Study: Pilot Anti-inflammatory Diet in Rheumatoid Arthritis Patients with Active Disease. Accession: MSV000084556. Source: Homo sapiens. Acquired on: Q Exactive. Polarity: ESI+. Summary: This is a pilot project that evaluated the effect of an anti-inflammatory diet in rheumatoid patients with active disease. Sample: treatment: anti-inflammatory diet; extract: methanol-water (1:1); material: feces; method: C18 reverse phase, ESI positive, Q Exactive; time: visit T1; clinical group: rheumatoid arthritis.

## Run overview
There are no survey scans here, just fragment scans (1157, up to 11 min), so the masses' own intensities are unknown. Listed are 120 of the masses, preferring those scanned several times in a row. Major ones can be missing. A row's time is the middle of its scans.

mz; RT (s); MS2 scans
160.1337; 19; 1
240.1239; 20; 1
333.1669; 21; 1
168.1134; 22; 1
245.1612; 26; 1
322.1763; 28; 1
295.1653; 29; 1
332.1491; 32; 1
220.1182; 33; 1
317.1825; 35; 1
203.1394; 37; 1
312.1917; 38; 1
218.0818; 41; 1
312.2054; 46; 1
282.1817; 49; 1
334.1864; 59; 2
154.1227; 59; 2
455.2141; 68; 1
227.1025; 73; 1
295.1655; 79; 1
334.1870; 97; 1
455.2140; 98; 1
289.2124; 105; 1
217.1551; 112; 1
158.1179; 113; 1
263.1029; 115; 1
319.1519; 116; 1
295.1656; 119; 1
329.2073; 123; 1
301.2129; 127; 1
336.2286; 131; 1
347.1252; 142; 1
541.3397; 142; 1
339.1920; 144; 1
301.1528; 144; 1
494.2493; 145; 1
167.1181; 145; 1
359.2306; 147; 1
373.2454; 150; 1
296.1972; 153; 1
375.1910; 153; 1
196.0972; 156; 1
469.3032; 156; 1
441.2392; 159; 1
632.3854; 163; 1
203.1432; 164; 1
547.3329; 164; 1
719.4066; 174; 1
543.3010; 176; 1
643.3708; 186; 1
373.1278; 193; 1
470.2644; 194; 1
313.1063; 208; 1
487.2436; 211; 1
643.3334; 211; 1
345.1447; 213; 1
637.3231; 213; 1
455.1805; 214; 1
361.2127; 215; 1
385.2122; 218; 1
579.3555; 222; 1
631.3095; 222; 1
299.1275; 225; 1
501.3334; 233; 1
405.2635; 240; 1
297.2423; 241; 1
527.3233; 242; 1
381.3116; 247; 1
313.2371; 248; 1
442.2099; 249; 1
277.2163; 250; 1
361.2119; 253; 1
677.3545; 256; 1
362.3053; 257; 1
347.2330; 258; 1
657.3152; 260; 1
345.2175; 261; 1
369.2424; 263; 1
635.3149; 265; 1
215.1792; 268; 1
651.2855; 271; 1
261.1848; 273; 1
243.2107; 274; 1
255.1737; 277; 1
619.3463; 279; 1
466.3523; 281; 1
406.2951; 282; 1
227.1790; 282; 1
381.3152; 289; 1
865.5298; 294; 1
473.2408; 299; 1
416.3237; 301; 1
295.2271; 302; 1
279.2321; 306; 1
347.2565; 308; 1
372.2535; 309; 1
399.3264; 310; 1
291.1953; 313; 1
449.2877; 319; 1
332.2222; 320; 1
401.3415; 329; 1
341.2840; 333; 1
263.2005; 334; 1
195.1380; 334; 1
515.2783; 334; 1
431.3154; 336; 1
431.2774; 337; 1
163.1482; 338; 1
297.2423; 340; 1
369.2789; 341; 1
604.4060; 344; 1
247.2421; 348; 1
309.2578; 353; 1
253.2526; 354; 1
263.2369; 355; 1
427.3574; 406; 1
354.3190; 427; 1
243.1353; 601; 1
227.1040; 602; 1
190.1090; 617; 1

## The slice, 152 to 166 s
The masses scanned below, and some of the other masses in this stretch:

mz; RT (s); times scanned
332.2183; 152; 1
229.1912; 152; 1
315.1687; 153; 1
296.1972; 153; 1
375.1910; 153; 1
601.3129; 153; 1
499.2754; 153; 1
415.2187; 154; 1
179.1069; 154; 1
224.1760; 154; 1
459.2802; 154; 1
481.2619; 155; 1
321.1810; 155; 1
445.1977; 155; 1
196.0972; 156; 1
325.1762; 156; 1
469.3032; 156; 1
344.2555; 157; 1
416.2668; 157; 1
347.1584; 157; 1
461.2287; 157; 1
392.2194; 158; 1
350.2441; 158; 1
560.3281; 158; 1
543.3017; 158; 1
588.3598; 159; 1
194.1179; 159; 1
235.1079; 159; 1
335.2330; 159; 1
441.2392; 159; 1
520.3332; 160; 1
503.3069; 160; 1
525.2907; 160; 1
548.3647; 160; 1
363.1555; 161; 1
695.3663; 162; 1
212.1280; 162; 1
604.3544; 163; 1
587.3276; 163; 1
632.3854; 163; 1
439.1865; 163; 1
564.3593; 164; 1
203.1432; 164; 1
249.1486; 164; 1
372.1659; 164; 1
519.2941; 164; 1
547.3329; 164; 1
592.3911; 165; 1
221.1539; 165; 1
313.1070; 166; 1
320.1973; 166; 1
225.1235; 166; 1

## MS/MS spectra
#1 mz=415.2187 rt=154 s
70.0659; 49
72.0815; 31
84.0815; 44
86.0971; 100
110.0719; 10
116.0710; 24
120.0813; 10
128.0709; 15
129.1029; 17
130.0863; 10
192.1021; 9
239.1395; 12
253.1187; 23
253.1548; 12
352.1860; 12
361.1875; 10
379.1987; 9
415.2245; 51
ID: Ranked ion formulas (unconfirmed): C18H31N4O7+ 0.47. Mass differences fit 3 H2O to 361.1875. Low-mass fragments fit 129.1029 C6H13N2O+, 128.0709 C6H10NO2+, 120.0813 C8H10N+, 116.0710 C5H10NO2+, 86.0971 C5H12N+, 84.0815 C5H10N+, 72.0815 C4H10N+, 70.0659 C4H8N+. Commonly read as 86.0971 (leucine or isoleucine immonium), 84.0815 (lysine or pipecolate immonium), 70.0659 (proline immonium), though other structures fit.

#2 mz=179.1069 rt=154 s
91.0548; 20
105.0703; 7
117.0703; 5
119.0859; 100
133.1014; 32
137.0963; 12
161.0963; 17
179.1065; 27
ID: Level 3: related to the [M+H-H2O]+ ion of 3-hydroxy-4,6-nonadienoic acid, CCC=CC=CC(O)CC(=O)O, with +C2H2 (+26.0157 Da). That gives C11H15O2+. Likely change: C2H2 more (two carbons and a double bond). Treat the relationship as a lead only.
Fragment ions:
91.0548 C7H7+ loss of C4H8O2
105.0703 C8H9+ loss of C3H6O2
117.0703 C9H9+ loss of C2H6O2
119.0859 C9H11+ loss of C2H4O2
133.1014 C10H13+ loss of CH2O2
137.0963 C9H13O+ loss of C2H2O
161.0963 C11H13O+ loss of H2O
179.1065 C11H15O2+ (precursor)

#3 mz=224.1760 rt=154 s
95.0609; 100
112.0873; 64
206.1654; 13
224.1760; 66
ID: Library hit: CCCCCCC(=O)NCCc1c[nH]cn1; C12H21N3O; [M+H]+.
Fragment ions:
95.0609 C5H7N2+ (piece *CCc1c[nH]cn1)
112.0873 C5H10N3+ (piece *NCCc1c[nH]cn1)
206.1654 C12H20N3+ loss of H2O
224.1760 C12H22N3O+ (precursor)

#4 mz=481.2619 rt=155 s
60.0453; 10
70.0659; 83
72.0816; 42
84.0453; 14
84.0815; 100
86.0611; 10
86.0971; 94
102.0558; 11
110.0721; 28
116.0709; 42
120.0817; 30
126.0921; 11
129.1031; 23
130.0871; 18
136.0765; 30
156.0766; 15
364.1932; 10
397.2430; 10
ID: Low-mass fragments fit 156.0766 C6H10N3O2+, 136.0765 C8H10NO+, 130.0871 C6H12NO2+, 129.1031 C6H13N2O+, 126.0921 C7H12NO+, 120.0817 C8H10N+, 116.0709 C5H10NO2+, 102.0558 C4H8NO2+, 86.0971 C5H12N+, 84.0815 C5H10N+, 84.0453 C4H6NO+, 72.0816 C4H10N+, 70.0659 C4H8N+, 60.0453 C2H6NO+. Commonly read as 136.0765 (tyrosine immonium), 120.0817 (phenylalanine immonium), 86.0971 (leucine or isoleucine immonium), though other structures fit.

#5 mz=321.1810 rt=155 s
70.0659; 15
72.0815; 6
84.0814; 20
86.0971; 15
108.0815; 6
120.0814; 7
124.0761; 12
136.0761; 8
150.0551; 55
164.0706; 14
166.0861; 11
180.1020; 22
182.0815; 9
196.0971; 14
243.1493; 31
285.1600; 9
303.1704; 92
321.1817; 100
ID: Best ion formula, uncertain: C17H25N2O4+. Estimated probability 0.76.
Fragment ions:
70.0659 C4H8N+
72.0815 C4H10N+
84.0814 C5H10N+
86.0971 C5H12N+
108.0815 C7H10N+
120.0814 C8H10N+
124.0761 C7H10NO+
136.0761 C8H10NO+
150.0551 C8H8NO2+
164.0706 C9H10NO2+
166.0861 C9H12NO2+
180.1020 C10H14NO2+
182.0815 C9H12NO3+
196.0971 C10H14NO3+
243.1493 C15H19N2O+ loss of C2H6O3
285.1600 C17H21N2O2+ loss of 2 H2O
303.1704 C17H23N2O3+ loss of H2O
321.1817 C17H25N2O4+ (precursor)

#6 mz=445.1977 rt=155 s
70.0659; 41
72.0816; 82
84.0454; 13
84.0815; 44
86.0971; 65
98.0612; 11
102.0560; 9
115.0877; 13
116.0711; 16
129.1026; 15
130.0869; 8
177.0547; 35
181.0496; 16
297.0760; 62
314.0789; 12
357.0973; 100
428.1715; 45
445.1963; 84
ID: Ranked ion formulas (unconfirmed): C23H29N2O7+ 0.80. Assuming C23H29N2O7+: fragment formulas: 428.1715 C23H26NO7+, 357.0973 C19H17O7+, 297.0760 C17H13O5+, 181.0496 C9H9O4+, 177.0547 C10H9O3+, 130.0869 C6H12NO2+, 129.1026 C6H13N2O+, 116.0711 C5H10NO2+, 115.0877 C5H11N2O+, 102.0560 C4H8NO2+, 98.0612 C5H8NO+, 86.0971 C5H12N+, 84.0815 C5H10N+, 84.0454 C4H6NO+, 72.0816 C4H10N+, 70.0659 C4H8N+. Mass differences fit NH3 to 428.1715.

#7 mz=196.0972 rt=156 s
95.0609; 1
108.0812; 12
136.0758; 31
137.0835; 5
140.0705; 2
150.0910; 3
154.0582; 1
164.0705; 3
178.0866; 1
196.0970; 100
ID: Composition C10H14NO3+; not identified further. Estimated probability 0.98.
Fragment ions:
108.0812 C7H10N+ loss of C3H4O3
136.0758 C8H10NO+ loss of C2H4O2
137.0835 C8H11NO+•
140.0705 C7H10NO2+ loss of C3H4O
150.0910 C9H12NO+ loss of CH2O2
164.0705 C9H10NO2+ loss of CH4O
196.0970 C10H14NO3+ (precursor)

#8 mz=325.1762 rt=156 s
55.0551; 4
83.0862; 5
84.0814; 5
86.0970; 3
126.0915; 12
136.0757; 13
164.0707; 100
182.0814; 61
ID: Best ion formula, uncertain: C16H25N2O5+. This ion alone may not settle the call. Estimated probability 0.72.
Fragment ions:
83.0862 C6H11+
84.0814 C5H10N+
126.0915 C7H12NO+
136.0757 C8H10NO+
164.0707 C9H10NO2+
182.0814 C9H12NO3+

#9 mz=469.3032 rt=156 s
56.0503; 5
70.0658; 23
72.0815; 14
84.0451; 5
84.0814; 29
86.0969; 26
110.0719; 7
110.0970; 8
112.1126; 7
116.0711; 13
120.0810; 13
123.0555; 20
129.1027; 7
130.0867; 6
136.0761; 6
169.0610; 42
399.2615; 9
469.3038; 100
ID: Low-mass fragments fit 169.0610 C7H9N2O3+, 136.0761 C8H10NO+, 130.0867 C6H12NO2+, 129.1027 C6H13N2O+, 123.0555 C6H7N2O+, 120.0810 C8H10N+, 116.0711 C5H10NO2+, 112.1126 C7H14N+, 110.0970 C7H12N+, 86.0969 C5H12N+, 84.0814 C5H10N+, 84.0451 C4H6NO+, 72.0815 C4H10N+, 70.0658 C4H8N+, 56.0503 C3H6N+. Commonly read as 120.0810 (phenylalanine immonium), 86.0969 (leucine or isoleucine immonium), 84.0814 (lysine or pipecolate immonium), though other structures fit.

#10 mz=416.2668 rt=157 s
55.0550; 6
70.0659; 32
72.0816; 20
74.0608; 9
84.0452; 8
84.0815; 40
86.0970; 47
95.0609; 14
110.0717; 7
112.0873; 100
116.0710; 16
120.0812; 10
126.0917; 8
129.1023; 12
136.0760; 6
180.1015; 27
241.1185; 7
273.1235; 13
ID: Low-mass fragments fit 136.0760 C8H10NO+, 126.0917 C7H12NO+, 120.0812 C8H10N+, 116.0710 C5H10NO2+, 112.0873 C5H10N3+, 110.0717 C5H8N3+, 95.0609 C5H7N2+, 86.0970 C5H12N+, 84.0815 C5H10N+, 84.0452 C4H6NO+, 74.0608 C3H8NO+, 72.0816 C4H10N+, 70.0659 C4H8N+, 55.0550 C4H7+. Commonly read as 86.0970 (leucine or isoleucine immonium), 84.0815 (lysine or pipecolate immonium), 70.0659 (proline immonium), though other structures fit.

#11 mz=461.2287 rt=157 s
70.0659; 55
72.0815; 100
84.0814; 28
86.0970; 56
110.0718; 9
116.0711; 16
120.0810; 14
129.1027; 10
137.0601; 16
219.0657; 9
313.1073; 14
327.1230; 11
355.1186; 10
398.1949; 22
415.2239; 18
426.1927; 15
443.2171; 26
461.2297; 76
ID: Ion C24H33N2O7+, likely [M+H]+ of C24H32N2O7; structure open. A better scan would help confirm this. Estimated probability 0.81.
Fragment ions:
70.0659 C4H8N+
72.0815 C4H10N+
84.0814 C5H10N+
86.0970 C5H12N+
116.0711 C5H10NO2+
120.0810 C8H10N+
129.1027 C6H13N2O+
137.0601 C8H9O2+
219.0657 C12H11O4+
313.1073 C18H17O5+
327.1230 C19H19O5+
415.2239 C23H31N2O5+ loss of CH2O2
426.1927 C24H28NO6+ loss of H2O + NH3
443.2171 C24H31N2O6+ loss of H2O
461.2297 C24H33N2O7+ (precursor)

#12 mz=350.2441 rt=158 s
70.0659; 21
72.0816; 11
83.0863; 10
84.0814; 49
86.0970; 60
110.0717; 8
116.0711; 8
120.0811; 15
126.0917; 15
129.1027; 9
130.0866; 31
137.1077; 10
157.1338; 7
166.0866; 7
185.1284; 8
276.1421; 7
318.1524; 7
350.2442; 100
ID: Ranked ion formulas (unconfirmed): C19H32N3O3+ 0.72. If right, neutral C19H31N3O3, [M+H]+. Assuming C19H32N3O3+: fragments: 185.1284 C9H17N2O2+, 166.0866 C9H12NO2+, 157.1338 C8H17N2O+, 137.1077 C8H13N2+, 130.0866 C6H12NO2+, 129.1027 C6H13N2O+, 126.0917 C7H12NO+, 120.0811 C8H10N+, 116.0711 C5H10NO2+, 110.0717 C5H8N3+, 86.0970 C5H12N+, 84.0814 C5H10N+, 83.0863 C6H11+, 72.0816 C4H10N+, 70.0659 C4H8N+.

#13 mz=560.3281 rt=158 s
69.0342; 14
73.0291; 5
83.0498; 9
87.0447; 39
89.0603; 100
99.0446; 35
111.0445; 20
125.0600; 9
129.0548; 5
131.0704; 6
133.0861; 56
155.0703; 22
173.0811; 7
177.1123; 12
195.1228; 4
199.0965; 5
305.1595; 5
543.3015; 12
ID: Ion C24H50NO13+, likely [M+NH4]+ of C24H46O13; structure open. Estimated probability 0.98.
Fragment ions:
69.0342 C4H5O+
73.0291 C3H5O2+
83.0498 C5H7O+
87.0447 C4H7O2+
89.0603 C4H9O2+
99.0446 C5H7O2+
111.0445 C6H7O2+
125.0600 C7H9O2+
129.0548 C6H9O3+
131.0704 C6H11O3+
133.0861 C6H13O3+
155.0703 C8H11O3+
173.0811 C8H13O4+
177.1123 C8H17O4+
199.0965 C10H15O4+
305.1595 C14H25O7+
543.3015 C24H47O13+ loss of NH3

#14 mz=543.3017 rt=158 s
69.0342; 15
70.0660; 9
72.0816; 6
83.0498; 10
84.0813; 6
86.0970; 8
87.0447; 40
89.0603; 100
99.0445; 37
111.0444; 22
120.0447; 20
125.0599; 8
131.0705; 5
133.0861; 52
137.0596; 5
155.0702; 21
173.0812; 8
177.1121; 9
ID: Comes out with scan 13, and together they fit one molecule, C24H46O13, as [M+NH4]+ there and [M+H]+ here. The ion is then C24H47O13+.
Fragment ions:
69.0342 C4H5O+
83.0498 C5H7O+
87.0447 C4H7O2+
89.0603 C4H9O2+
99.0445 C5H7O2+
111.0444 C6H7O2+
125.0599 C7H9O2+
131.0705 C6H11O3+
133.0861 C6H13O3+
137.0596 C8H9O2+
155.0702 C8H11O3+
173.0812 C8H13O4+
177.1121 C8H17O4+

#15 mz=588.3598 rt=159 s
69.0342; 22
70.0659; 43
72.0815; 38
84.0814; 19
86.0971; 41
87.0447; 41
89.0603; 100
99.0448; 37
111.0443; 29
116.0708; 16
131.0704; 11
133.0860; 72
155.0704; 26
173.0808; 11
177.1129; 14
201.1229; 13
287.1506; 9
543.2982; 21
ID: Ranked ion formulas (unconfirmed): C26H54NO13+ 0.77. Assuming C26H54NO13+: assigned ions: 287.1506 C14H23O6+, 177.1129 C8H17O4+, 173.0808 C8H13O4+, 155.0704 C8H11O3+, 133.0860 C6H13O3+, 131.0704 C6H11O3+, 111.0443 C6H7O2+, 99.0448 C5H7O2+, 89.0603 C4H9O2+, 87.0447 C4H7O2+, 69.0342 C4H5O+.

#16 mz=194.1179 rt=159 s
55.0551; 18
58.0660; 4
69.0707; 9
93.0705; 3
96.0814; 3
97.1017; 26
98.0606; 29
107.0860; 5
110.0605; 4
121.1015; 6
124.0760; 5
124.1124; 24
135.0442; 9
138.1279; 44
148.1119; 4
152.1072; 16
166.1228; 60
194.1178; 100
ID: Composition C11H16NO2+; not identified further. Estimated probability 0.92.
Fragment ions:
55.0551 C4H7+
58.0660 C3H8N+
69.0707 C5H9+
93.0705 C7H9+
96.0814 C6H10N+ loss of C5H6O2
97.1017 C7H13+ loss of C4H3NO2
98.0606 C5H8NO+ loss of C6H8O
107.0860 C8H11+ loss of C3H5NO2
110.0605 C6H8NO+ loss of C5H8O
121.1015 C9H13+ loss of C2H3NO2
124.0760 C7H10NO+ loss of C4H6O
124.1124 C8H14N+ loss of C3H2O2
135.0442 C8H7O2+ loss of C3H9N
138.1279 C9H16N+ loss of C2O2
148.1119 C10H14N+ loss of CH2O2
152.1072 C9H14NO+ loss of C2H2O
166.1228 C10H16NO+ loss of CO
194.1178 C11H16NO2+ (precursor)

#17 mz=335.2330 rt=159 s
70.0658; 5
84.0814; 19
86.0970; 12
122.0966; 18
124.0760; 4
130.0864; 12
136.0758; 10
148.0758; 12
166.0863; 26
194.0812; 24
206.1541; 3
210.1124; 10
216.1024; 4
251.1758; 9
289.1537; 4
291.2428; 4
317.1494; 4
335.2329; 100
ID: Ion C19H31N2O3+; neutral C19H30N2O3, RDBE 6; structure open.
Fragment ions:
70.0658 C4H8N+
84.0814 C5H10N+
86.0970 C5H12N+
122.0966 C8H12N+
124.0760 C7H10NO+
130.0864 C6H12NO2+
136.0758 C8H10NO+
148.0758 C9H10NO+
166.0863 C9H12NO2+
194.0812 C10H12NO3+
206.1541 C13H20NO+
210.1124 C11H16NO3+
251.1758 C14H23N2O2+ loss of C5H8O
291.2428 C18H31N2O+ loss of CO2
335.2329 C19H31N2O3+ (precursor)

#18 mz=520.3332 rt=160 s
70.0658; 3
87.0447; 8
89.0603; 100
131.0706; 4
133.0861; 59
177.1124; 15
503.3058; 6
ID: Putatively undecaethylene glycol (C22H46O12, [M+NH4]+): OCCOCCOCCOCCOCCOCCOCCOCCOCCOCCOCCO. Compound class: Organooxygen compounds.
Fragment ions:
87.0447 C4H7O2+
89.0603 C4H9O2+ (piece *CCOCCO)
131.0706 C6H11O3+
133.0861 C6H13O3+ (piece *CCOCCOCCO)
177.1124 C8H17O4+ (piece *CCOCCOCCOCCO)
503.3058 C22H47O12+ loss of NH3

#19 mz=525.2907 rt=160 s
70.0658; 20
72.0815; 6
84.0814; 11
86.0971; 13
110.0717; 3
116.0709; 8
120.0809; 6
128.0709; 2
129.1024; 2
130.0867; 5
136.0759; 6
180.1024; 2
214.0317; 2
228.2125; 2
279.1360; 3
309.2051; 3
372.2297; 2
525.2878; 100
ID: Low-mass fragments fit 136.0759 C8H10NO+, 130.0867 C6H12NO2+, 129.1024 C6H13N2O+, 128.0709 C6H10NO2+, 120.0809 C8H10N+, 116.0709 C5H10NO2+, 86.0971 C5H12N+, 84.0814 C5H10N+, 72.0815 C4H10N+, 70.0658 C4H8N+. Commonly read as 136.0759 (tyrosine immonium), 120.0809 (phenylalanine immonium), 86.0971 (leucine or isoleucine immonium), though other structures fit.

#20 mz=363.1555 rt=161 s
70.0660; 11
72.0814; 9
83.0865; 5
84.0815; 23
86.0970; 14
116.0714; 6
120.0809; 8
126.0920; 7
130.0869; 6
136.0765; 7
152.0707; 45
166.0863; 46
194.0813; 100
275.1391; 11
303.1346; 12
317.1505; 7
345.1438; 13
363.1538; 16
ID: Ion C18H23N2O6+, likely [M+H]+ of C18H22N2O6; structure open. Estimated probability 0.79.
Fragment ions:
70.0660 C4H8N+
72.0814 C4H10N+
83.0865 C6H11+
84.0815 C5H10N+
86.0970 C5H12N+
116.0714 C5H10NO2+
120.0809 C8H10N+
126.0920 C7H12NO+
130.0869 C6H12NO2+
136.0765 C8H10NO+
152.0707 C8H10NO2+
166.0863 C9H12NO2+
194.0813 C10H12NO3+
275.1391 C15H19N2O3+ loss of C3H4O3
303.1346 C16H19N2O4+ loss of C2H4O2
317.1505 C17H21N2O4+ loss of CH2O2
345.1438 C18H21N2O5+ loss of H2O
363.1538 C18H23N2O6+ (precursor)

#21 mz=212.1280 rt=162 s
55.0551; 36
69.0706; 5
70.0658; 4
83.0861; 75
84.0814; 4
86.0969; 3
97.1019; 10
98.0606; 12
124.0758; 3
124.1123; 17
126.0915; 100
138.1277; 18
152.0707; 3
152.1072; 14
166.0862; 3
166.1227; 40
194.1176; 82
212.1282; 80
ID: Ion C11H18NO3+, likely [M+H]+ of C11H17NO3; structure open. Estimated probability 0.85.
Fragment ions:
55.0551 C4H7+
69.0706 C5H9+
83.0861 C6H11+
97.1019 C7H13+
98.0606 C5H8NO+
124.1123 C8H14N+ loss of C3H4O3
126.0915 C7H12NO+ loss of C4H6O2
138.1277 C9H16N+ loss of C2H2O3
152.1072 C9H14NO+ loss of C2H4O2
166.1227 C10H16NO+ loss of CH2O2
194.1176 C11H16NO2+ loss of H2O
212.1282 C11H18NO3+ (precursor)

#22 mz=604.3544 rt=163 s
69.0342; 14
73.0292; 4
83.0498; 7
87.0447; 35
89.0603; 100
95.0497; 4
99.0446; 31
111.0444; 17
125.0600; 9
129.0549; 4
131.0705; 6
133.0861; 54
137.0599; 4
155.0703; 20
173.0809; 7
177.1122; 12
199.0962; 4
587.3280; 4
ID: Ion C26H54NO14+, likely [M+NH4]+ of C26H50O14; structure open. Estimated probability 0.97.
Fragment ions:
69.0342 C4H5O+
73.0292 C3H5O2+
83.0498 C5H7O+
87.0447 C4H7O2+
89.0603 C4H9O2+
95.0497 C6H7O+
99.0446 C5H7O2+
111.0444 C6H7O2+
125.0600 C7H9O2+
129.0549 C6H9O3+
131.0705 C6H11O3+
133.0861 C6H13O3+
155.0703 C8H11O3+
173.0809 C8H13O4+
177.1122 C8H17O4+

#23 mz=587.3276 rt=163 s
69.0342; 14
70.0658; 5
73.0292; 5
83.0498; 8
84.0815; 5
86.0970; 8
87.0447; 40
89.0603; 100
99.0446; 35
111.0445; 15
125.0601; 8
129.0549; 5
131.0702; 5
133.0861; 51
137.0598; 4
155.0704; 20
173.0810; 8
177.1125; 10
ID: Appears at about the same time as scan 22, and together they fit one molecule, C26H50O14, as [M+NH4]+ there and [M+H]+ here. The ion is then C26H51O14+.
Fragment ions:
69.0342 C4H5O+
73.0292 C3H5O2+
83.0498 C5H7O+
87.0447 C4H7O2+
89.0603 C4H9O2+
99.0446 C5H7O2+
111.0445 C6H7O2+
125.0601 C7H9O2+
129.0549 C6H9O3+
131.0702 C6H11O3+
133.0861 C6H13O3+
137.0598 C8H9O2+
155.0704 C8H11O3+
173.0810 C8H13O4+
177.1125 C8H17O4+

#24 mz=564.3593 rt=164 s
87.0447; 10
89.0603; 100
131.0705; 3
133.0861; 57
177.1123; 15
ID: Neutral formula C24H50O13 ([M+NH4]+); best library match dodecaethylene glycol, SMILES OCCOCCOCCOCCOCCOCCOCCOCCOCCOCCOCCOCCO. Regioisomers cannot be ruled out by MS2. (Organooxygen compounds).
Fragment ions:
87.0447 C4H7O2+
89.0603 C4H9O2+ (piece *CCOCCO)
131.0705 C6H11O3+
133.0861 C6H13O3+ (piece *CCOCCOCCO)
177.1123 C8H17O4+ (piece *CCOCCOCCOCCO)

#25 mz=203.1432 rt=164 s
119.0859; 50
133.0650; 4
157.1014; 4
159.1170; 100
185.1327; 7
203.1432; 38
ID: Composition C14H19O+; not identified further. Estimated probability 0.99.
Fragment ions:
119.0859 C9H11+ loss of C5H8O
159.1170 C12H15+ loss of C2H4O
185.1327 C14H17+ loss of H2O
203.1432 C14H19O+ (precursor)

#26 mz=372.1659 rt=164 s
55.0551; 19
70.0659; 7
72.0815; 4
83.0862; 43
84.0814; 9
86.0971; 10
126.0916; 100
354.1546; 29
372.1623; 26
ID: Level 4: C17H26NO8+.
Fragment ions:
55.0551 C4H7+
70.0659 C4H8N+
83.0862 C6H11+
84.0814 C5H10N+
86.0971 C5H12N+
126.0916 C7H12NO+
354.1546 C17H24NO7+ loss of H2O
372.1623 C17H26NO8+ (precursor)

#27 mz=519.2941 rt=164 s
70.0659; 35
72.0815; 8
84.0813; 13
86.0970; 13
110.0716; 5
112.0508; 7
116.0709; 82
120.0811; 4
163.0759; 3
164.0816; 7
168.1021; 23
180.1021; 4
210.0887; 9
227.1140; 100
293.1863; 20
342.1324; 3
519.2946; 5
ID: Low-mass fragments fit 116.0709 C5H10NO2+, 112.0508 C4H6N3O+, 110.0716 C5H8N3+, 86.0970 C5H12N+, 84.0813 C5H10N+, 72.0815 C4H10N+, 70.0659 C4H8N+. Commonly read as 70.0659 (proline immonium), though other structures fit.

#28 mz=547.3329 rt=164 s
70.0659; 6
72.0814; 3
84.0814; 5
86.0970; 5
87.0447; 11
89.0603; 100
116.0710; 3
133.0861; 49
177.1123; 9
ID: Comes out with scan 24, and together they fit one molecule, C24H50O13, as [M+NH4]+ there and [M+H]+ here. [M+H]+ of C24H50O13, probably dodecaethylene glycol, OCCOCCOCCOCCOCCOCCOCCOCCOCCOCCOCCOCCO. Estimated probability 0.83. Class: Organooxygen compounds.
Fragment ions:
87.0447 C4H7O2+
89.0603 C4H9O2+ (piece *CCOCCO)
133.0861 C6H13O3+ (piece *CCOCCOCCO)
177.1123 C8H17O4+ (piece *CCOCCOCCOCCO)
Structure candidates for C24H50O13 [M+H]+, most likely first:
dodecaethylene glycol, OCCOCCOCCOCCOCCOCCOCCOCCOCCOCCOCCOCCO 0.83
not listed 0.17

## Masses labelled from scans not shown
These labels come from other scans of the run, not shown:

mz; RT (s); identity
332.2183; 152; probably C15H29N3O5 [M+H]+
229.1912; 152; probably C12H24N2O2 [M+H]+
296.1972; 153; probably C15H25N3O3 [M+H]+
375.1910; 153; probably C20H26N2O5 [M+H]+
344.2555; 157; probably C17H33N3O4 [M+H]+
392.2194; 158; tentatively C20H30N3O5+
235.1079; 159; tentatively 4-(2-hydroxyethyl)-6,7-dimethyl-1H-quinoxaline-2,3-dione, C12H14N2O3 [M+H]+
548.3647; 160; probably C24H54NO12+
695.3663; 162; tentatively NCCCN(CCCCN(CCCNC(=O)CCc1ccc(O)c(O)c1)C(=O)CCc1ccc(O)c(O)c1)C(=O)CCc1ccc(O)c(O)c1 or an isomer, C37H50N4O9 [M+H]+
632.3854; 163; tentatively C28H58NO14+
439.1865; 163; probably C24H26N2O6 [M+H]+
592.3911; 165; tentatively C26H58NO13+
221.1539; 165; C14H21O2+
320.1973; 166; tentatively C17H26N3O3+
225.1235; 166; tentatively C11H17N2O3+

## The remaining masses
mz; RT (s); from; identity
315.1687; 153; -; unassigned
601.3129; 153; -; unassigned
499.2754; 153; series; likely a PEG-type polymer or detergent, one of a series with steps of C2H4O
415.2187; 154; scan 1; unassigned
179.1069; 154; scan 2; C11H15O2+
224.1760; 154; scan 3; putatively CCCCCCC(=O)NCCc1c[nH]cn1, C12H21N3O [M+H]+
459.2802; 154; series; likely a PEG-type polymer or detergent, one of a series with steps of C2H4O
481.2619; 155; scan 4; unassigned
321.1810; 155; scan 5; tentatively C17H25N2O4+
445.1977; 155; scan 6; unassigned
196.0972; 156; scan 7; C10H14NO3+
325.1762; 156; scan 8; tentatively C16H25N2O5+
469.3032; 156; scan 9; unassigned
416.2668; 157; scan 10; unassigned
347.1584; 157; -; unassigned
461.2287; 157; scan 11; probably C24H32N2O7 [M+H]+
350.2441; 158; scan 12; unassigned
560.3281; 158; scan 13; probably C24H46O13 [M+NH4]+, in a PEG-type series, so probably a contaminant
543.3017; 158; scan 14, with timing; probably [M+H]+ of the molecule that gives 560.3281 (C24H46O13), in a PEG-type series, so probably a contaminant
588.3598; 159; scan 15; unassigned
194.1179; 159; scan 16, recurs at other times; C11H16NO2+ (perhaps background, or a peak's tail)
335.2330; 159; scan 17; C19H31N2O3+
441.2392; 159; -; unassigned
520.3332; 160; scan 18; putatively undecaethylene glycol, C22H46O12 [M+NH4]+, usually a lab contaminant
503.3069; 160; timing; probably [M+H]+ of the molecule that gives 520.3332 (putatively undecaethylene glycol), usually a lab contaminant
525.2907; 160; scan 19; unassigned
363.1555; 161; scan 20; probably C18H22N2O6 [M+H]+
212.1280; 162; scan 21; probably C11H17NO3 [M+H]+
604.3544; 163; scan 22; probably C26H50O14 [M+NH4]+, in a PEG-type series, so probably a contaminant
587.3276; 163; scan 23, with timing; probably [M+H]+ of the molecule that gives 604.3544 (C26H50O14), in a PEG-type series, so probably a contaminant
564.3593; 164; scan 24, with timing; probably [M+NH4]+ of the molecule that gives 547.3329 (likely dodecaethylene glycol), usually a lab contaminant
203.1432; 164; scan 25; C14H19O+
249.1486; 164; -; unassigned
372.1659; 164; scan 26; C17H26NO8+
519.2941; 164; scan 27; unassigned
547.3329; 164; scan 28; likely dodecaethylene glycol, C24H50O13 [M+H]+, usually a lab contaminant
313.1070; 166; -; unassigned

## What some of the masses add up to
- At 158 s, 2 masses probably come from one molecule, C24H46O13, in a PEG-type series, so probably a contaminant: 560.3281 [M+NH4]+ and 543.3017 [M+H]+.
- At 160 s, 2 masses probably come from one molecule, putatively undecaethylene glycol (C22H46O12), usually a lab contaminant: 520.3332 [M+NH4]+ and 503.3069 [M+H]+.
- At 163 s, 2 masses probably come from one molecule, C26H50O14, in a PEG-type series, so probably a contaminant: 604.3544 [M+NH4]+ and 587.3276 [M+H]+.
- At 164 s, 2 masses probably come from one molecule, likely dodecaethylene glycol (C24H50O13), usually a lab contaminant: 547.3329 [M+H]+ and 564.3593 [M+NH4]+.